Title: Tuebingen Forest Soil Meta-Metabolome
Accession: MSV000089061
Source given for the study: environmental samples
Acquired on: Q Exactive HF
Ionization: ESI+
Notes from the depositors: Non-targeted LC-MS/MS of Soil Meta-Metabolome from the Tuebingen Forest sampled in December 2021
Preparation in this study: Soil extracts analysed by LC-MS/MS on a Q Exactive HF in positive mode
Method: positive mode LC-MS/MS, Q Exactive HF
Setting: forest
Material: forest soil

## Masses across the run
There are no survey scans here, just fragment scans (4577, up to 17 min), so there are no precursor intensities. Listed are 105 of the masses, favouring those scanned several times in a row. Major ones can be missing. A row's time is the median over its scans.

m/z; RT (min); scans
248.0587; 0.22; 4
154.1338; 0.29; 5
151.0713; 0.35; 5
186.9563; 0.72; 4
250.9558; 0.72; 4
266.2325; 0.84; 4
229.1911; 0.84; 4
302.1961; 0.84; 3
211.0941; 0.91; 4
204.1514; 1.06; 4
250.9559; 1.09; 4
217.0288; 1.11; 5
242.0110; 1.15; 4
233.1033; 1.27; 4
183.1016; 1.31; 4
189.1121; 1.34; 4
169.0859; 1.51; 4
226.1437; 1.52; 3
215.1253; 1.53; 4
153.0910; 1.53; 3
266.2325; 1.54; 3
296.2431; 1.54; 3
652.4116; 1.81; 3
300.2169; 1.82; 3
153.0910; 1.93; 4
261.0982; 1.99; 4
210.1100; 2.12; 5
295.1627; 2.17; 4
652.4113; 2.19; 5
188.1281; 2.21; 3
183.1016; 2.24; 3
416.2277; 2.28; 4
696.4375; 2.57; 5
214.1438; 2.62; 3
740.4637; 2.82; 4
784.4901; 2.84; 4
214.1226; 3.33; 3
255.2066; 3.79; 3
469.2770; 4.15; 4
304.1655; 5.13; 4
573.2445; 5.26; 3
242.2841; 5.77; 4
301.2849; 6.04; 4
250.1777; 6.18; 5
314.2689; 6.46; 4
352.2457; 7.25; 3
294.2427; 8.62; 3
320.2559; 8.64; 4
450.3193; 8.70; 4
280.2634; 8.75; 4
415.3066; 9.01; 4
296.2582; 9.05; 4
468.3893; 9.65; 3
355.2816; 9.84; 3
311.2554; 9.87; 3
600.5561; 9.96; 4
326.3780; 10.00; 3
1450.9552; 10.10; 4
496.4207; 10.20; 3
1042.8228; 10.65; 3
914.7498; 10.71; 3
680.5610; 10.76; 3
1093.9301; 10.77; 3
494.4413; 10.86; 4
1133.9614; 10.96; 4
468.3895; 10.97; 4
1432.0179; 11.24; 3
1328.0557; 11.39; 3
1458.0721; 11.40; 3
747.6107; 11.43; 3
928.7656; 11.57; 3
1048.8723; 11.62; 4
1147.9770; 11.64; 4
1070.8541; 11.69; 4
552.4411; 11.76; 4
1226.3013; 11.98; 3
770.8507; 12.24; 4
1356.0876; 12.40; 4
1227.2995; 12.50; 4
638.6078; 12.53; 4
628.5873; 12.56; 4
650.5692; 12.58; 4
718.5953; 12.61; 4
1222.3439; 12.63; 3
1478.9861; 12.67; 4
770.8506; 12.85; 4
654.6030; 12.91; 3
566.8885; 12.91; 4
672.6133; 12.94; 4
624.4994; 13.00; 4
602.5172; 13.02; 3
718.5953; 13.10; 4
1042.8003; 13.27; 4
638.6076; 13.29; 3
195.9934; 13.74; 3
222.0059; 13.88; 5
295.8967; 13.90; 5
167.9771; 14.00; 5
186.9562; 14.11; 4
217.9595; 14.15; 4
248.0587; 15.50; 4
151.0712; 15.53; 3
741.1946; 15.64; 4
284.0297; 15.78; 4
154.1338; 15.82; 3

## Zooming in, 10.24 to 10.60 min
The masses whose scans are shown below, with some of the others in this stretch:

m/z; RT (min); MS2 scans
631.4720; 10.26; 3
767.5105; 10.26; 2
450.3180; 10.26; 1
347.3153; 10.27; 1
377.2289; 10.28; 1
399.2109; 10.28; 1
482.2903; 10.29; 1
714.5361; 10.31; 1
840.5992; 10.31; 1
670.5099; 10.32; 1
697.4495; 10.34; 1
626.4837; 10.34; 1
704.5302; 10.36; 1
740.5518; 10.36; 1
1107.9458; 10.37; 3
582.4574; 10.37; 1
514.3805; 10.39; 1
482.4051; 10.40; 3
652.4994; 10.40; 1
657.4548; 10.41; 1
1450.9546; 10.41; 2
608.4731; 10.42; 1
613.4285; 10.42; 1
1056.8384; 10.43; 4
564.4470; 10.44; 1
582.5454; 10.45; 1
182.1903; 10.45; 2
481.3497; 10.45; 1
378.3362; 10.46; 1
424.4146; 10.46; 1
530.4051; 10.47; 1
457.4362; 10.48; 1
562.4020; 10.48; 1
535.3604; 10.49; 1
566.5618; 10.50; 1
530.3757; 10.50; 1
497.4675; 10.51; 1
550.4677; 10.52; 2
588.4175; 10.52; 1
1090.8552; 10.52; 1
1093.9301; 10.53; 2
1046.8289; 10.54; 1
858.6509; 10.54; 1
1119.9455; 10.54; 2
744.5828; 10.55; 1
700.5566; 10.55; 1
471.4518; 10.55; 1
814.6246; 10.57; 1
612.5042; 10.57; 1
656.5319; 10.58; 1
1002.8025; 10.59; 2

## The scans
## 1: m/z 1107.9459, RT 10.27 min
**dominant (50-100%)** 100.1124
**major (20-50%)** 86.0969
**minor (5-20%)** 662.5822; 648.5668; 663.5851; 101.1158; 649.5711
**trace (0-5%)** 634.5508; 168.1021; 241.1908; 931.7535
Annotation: Small ions: 100.1124 C6H14N+, 86.0969 C5H12N+.

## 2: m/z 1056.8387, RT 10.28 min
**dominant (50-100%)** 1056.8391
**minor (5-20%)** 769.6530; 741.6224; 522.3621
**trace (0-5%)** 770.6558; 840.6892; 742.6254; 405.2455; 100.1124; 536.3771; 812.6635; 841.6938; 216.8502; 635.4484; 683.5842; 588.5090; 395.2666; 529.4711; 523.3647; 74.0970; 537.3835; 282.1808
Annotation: Small ions: 100.1124 C6H14N+, 74.0970 C4H12N+.

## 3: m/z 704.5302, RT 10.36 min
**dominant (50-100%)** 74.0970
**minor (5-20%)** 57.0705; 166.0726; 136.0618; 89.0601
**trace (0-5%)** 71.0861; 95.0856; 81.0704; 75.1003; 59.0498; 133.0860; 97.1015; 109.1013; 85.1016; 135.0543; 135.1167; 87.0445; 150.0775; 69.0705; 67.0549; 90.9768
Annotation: Small ions: 166.0726 C6H8N5O+, 136.0618 C5H6N5+, 89.0601 C4H9O2+, 74.0970 C4H12N+, 57.0705 C4H9+.

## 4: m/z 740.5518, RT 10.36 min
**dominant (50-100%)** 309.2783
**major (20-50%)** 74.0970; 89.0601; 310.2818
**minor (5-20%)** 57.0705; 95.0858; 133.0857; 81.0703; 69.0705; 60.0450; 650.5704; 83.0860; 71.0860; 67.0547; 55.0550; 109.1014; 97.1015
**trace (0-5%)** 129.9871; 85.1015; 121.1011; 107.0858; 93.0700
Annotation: The ion is C38H78NO12+.
Fragment ions: 55.0550 = C4H7+; 57.0705 = C4H9+; 67.0547 = C5H7+; 69.0705 = C5H9+; 71.0860 = C5H11+; 81.0703 = C6H9+; 83.0860 = C6H11+; 85.1015 = C6H13+; 89.0601 = C4H9O2+; 95.0858 = C7H11+; 97.1015 = C7H13+; 109.1014 = C8H13+; 133.0857 = C6H13O3+

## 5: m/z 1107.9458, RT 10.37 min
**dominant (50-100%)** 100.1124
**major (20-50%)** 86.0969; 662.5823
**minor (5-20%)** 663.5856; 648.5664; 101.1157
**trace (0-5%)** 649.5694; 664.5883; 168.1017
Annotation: Small ions: 100.1124 C6H14N+, 86.0969 C5H12N+.

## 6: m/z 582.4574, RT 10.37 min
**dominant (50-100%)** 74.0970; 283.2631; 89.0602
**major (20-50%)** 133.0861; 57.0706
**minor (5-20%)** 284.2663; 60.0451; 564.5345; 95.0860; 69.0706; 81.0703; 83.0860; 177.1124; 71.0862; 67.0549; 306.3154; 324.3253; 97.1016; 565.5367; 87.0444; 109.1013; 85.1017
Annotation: The ion is C30H64NO9+.
Fragment ions: 57.0706 = C4H9+; 67.0549 = C5H7+; 69.0706 = C5H9+; 71.0862 = C5H11+; 81.0703 = C6H9+; 83.0860 = C6H11+; 85.1017 = C6H13+; 87.0444 = C4H7O2+; 89.0602 = C4H9O2+; 95.0860 = C7H11+; 97.1016 = C7H13+; 109.1013 = C8H13+; 133.0861 = C6H13O3+; 177.1124 = C8H17O4+

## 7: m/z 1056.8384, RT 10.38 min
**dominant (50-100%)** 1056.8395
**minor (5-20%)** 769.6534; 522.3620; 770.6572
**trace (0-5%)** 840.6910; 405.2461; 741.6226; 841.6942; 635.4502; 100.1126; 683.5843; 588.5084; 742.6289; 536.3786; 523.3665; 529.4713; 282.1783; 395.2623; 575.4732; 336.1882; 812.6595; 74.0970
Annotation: Small ions: 100.1126 C6H14N+, 74.0970 C4H12N+.

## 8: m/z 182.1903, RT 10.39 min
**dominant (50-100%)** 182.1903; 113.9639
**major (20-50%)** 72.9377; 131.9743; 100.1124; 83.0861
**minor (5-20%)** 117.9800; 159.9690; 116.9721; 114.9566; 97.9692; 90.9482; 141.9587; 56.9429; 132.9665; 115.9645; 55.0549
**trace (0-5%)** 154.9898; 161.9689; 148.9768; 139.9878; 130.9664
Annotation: The ion is C12H24N+. Some main peaks are unassigned, so the spectrum may be mixed.

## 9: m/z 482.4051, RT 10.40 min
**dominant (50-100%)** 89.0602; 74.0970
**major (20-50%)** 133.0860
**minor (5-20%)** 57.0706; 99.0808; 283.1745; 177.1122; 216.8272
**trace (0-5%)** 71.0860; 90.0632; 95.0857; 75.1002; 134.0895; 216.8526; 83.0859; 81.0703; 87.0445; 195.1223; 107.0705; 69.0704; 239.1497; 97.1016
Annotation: The ion is C25H56NO7+. Class: Organooxygen compounds.
Fragment ions: 57.0706 = C4H9+; 71.0860 = C5H11+; 95.0857 = C7H11+; 99.0808 = C6H11O+

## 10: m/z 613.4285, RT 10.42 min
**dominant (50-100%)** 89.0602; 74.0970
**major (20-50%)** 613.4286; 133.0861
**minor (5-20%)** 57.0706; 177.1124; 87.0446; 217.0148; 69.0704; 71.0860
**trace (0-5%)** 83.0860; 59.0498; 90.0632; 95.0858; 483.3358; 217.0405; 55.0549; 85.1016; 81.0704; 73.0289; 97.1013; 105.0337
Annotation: Likely formula C32H62O9 ([M+Na]+, ion C32H62NaO9+). Class: Fatty Acyls. This ion alone may not settle the call.
Fragment ions: 55.0549 = C4H7+; 57.0706 = C4H9+; 59.0498 = C3H7O+; 69.0704 = C5H9+; 71.0860 = C5H11+; 83.0860 = C6H11+; 87.0446 = C4H7O2+; 95.0858 = C7H11+; 613.4286 = precursor

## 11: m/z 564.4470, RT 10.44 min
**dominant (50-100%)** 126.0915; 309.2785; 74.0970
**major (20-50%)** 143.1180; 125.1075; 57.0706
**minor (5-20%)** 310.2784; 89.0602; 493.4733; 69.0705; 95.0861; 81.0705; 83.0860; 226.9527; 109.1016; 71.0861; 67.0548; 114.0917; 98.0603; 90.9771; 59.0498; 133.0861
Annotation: The ion is C30H62NO8+.
Fragment ions: 57.0706 = C4H9+; 59.0498 = C3H7O+; 67.0548 = C5H7+; 69.0705 = C5H9+; 71.0861 = C5H11+; 81.0705 = C6H9+; 83.0860 = C6H11+; 95.0861 = C7H11+; 109.1016 = C8H13+

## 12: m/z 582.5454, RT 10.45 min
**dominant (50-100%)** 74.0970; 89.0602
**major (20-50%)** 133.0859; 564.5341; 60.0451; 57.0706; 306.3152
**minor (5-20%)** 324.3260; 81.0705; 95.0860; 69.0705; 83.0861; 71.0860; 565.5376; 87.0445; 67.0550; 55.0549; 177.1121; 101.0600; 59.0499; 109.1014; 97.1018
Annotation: Best ion formula, uncertain: C36H72NO4+.
Fragment ions: 55.0549 = C4H7+; 57.0706 = C4H9+; 59.0499 = C3H7O+; 67.0550 = C5H7+; 69.0705 = C5H9+; 71.0860 = C5H11+; 81.0705 = C6H9+; 83.0861 = C6H11+; 87.0445 = C4H7O2+; 95.0860 = C7H11+; 97.1018 = C7H13+; 101.0600 = C5H9O2+; 109.1014 = C8H13+

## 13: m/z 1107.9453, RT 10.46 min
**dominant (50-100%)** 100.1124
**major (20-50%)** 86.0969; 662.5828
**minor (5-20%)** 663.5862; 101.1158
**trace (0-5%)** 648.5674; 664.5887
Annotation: Small ions: 100.1124 C6H14N+, 86.0969 C5H12N+.

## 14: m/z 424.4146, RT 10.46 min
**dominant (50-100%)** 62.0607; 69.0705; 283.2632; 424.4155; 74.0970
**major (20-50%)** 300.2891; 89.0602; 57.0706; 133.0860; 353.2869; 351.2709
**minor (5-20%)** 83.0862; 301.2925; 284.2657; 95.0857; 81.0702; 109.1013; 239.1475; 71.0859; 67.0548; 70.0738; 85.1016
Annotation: Best ion formula, uncertain: C27H54NO2+.
Fragment ions: 57.0706 = C4H9+; 62.0607 = C2H8NO+; 67.0548 = C5H7+; 69.0705 = C5H9+; 71.0859 = C5H11+; 74.0970 = C4H12N+; 81.0702 = C6H9+; 83.0862 = C6H11+; 85.1016 = C6H13+; 95.0857 = C7H11+; 109.1013 = C8H13+; 283.2632 = C18H35O2+; 424.4155 = precursor

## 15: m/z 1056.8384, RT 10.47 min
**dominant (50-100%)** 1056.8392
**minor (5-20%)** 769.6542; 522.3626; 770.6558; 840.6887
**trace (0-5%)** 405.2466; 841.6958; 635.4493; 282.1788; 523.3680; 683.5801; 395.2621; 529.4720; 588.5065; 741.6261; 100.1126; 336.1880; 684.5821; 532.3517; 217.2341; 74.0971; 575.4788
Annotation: Small ions: 100.1126 C6H14N+, 74.0971 C4H12N+.

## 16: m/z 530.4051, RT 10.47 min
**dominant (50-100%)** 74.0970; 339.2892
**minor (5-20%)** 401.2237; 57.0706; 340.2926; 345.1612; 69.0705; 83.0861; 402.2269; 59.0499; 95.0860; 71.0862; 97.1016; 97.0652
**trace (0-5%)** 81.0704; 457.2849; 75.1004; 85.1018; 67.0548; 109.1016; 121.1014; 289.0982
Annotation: Best ion formula, uncertain: C29H56NO7+. The call may need more than this one scan.
Fragment ions: 57.0706 = C4H9+; 59.0499 = C3H7O+; 69.0705 = C5H9+; 71.0862 = C5H11+; 81.0704 = C6H9+; 83.0861 = C6H11+; 95.0860 = C7H11+; 97.0652 = C6H9O+; 97.1016 = C7H13+

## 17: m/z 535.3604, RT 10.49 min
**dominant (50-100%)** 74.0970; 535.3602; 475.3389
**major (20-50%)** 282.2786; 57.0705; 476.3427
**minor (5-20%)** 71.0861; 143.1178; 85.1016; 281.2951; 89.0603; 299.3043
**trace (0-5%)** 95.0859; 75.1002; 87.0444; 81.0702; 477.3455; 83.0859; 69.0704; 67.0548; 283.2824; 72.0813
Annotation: Small ions: 89.0603 C4H9O2+, 85.1016 C6H13+, 74.0970 C4H12N+, 71.0861 C5H11+, 57.0705 C4H9+.

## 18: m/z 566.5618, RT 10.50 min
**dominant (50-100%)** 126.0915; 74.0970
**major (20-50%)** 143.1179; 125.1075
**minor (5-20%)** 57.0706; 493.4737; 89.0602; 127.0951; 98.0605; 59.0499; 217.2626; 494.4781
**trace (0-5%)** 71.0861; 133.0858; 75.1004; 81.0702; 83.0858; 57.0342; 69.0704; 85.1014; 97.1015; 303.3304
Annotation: Small ions: 143.1179 C7H15N2O+, 126.0915 C7H12NO+, 125.1075 C7H13N2+, 98.0605 C5H8NO+, 89.0602 C4H9O2+, 74.0970 C4H12N+. Tentative formulas, best first: C35H72N3O2+ 0.43.

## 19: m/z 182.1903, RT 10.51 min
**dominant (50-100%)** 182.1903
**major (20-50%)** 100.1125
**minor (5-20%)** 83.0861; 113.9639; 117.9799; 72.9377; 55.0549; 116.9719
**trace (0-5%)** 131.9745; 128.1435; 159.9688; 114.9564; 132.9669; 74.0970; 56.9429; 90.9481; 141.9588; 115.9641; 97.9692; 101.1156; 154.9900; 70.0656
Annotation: The ion is C12H24N+.

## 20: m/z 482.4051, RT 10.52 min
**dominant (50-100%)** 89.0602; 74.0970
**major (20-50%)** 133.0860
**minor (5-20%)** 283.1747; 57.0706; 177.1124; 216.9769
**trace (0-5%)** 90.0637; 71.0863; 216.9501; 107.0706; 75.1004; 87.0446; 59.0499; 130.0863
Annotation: The ion is C25H56NO7+. Class: Organooxygen compounds.
Fragment ions: 57.0706 = C4H9+; 71.0863 = C5H11+

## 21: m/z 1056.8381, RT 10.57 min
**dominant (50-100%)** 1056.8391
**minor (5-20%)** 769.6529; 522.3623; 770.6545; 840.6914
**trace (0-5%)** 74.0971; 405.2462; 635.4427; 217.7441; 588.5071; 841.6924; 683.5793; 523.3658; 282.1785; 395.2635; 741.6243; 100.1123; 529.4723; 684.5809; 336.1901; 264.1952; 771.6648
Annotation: Small ions: 100.1123 C6H14N+, 74.0971 C4H12N+.

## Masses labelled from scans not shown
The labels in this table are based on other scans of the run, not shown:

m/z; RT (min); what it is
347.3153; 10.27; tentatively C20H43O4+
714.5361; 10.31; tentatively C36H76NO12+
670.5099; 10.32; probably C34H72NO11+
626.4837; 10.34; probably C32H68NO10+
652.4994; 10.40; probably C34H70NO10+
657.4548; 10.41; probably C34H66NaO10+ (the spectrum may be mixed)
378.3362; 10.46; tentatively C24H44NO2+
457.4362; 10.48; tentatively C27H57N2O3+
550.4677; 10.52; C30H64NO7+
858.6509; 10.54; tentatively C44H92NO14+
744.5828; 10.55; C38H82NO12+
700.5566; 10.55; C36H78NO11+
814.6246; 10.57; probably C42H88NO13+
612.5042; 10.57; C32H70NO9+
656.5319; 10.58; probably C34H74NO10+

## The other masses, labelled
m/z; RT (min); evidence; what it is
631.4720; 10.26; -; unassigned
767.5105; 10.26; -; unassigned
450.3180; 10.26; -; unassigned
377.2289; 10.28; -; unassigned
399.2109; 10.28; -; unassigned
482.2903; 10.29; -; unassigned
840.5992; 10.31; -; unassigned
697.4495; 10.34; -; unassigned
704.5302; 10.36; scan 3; unassigned
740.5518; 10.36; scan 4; C38H78NO12+
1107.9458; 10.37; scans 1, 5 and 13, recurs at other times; unassigned (perhaps background, or a peak's tail)
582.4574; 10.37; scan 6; C30H64NO9+
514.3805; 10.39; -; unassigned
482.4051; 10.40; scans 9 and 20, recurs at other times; C25H56NO7+ (perhaps background, or a peak's tail)
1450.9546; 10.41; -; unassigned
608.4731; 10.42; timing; probably [M+NH4]+ of the molecule that gives 613.4285 (C32H62O9)
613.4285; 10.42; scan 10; probably C32H62O9 [M+Na]+
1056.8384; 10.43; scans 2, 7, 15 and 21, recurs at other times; unassigned (perhaps background, or a peak's tail)
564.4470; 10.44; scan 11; C30H62NO8+
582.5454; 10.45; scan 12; tentatively C36H72NO4+
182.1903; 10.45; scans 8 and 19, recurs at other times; probably C12H24N+ (the spectrum may be mixed) (perhaps background, or a peak's tail)
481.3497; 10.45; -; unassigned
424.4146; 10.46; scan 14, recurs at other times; tentatively C27H54NO2+ (perhaps background, or a peak's tail)
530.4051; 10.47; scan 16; tentatively C29H56NO7+
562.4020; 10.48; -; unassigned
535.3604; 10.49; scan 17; unassigned
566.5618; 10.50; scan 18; unassigned
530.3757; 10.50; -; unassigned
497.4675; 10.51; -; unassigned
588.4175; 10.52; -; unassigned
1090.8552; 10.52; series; probably a PEG-type polymer or detergent, one of a series 44.026 Da apart in neutral mass
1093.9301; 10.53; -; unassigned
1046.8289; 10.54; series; probably a PEG-type polymer or detergent, one of a series 44.026 Da apart in neutral mass
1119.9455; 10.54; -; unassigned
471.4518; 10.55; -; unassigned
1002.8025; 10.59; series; probably a PEG-type polymer or detergent, one of a series 44.026 Da apart in neutral mass

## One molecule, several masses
- At 10.42 min, 2 masses probably come from one molecule, C32H62O9: 613.4285 [M+Na]+ and 608.4731 [M+NH4]+.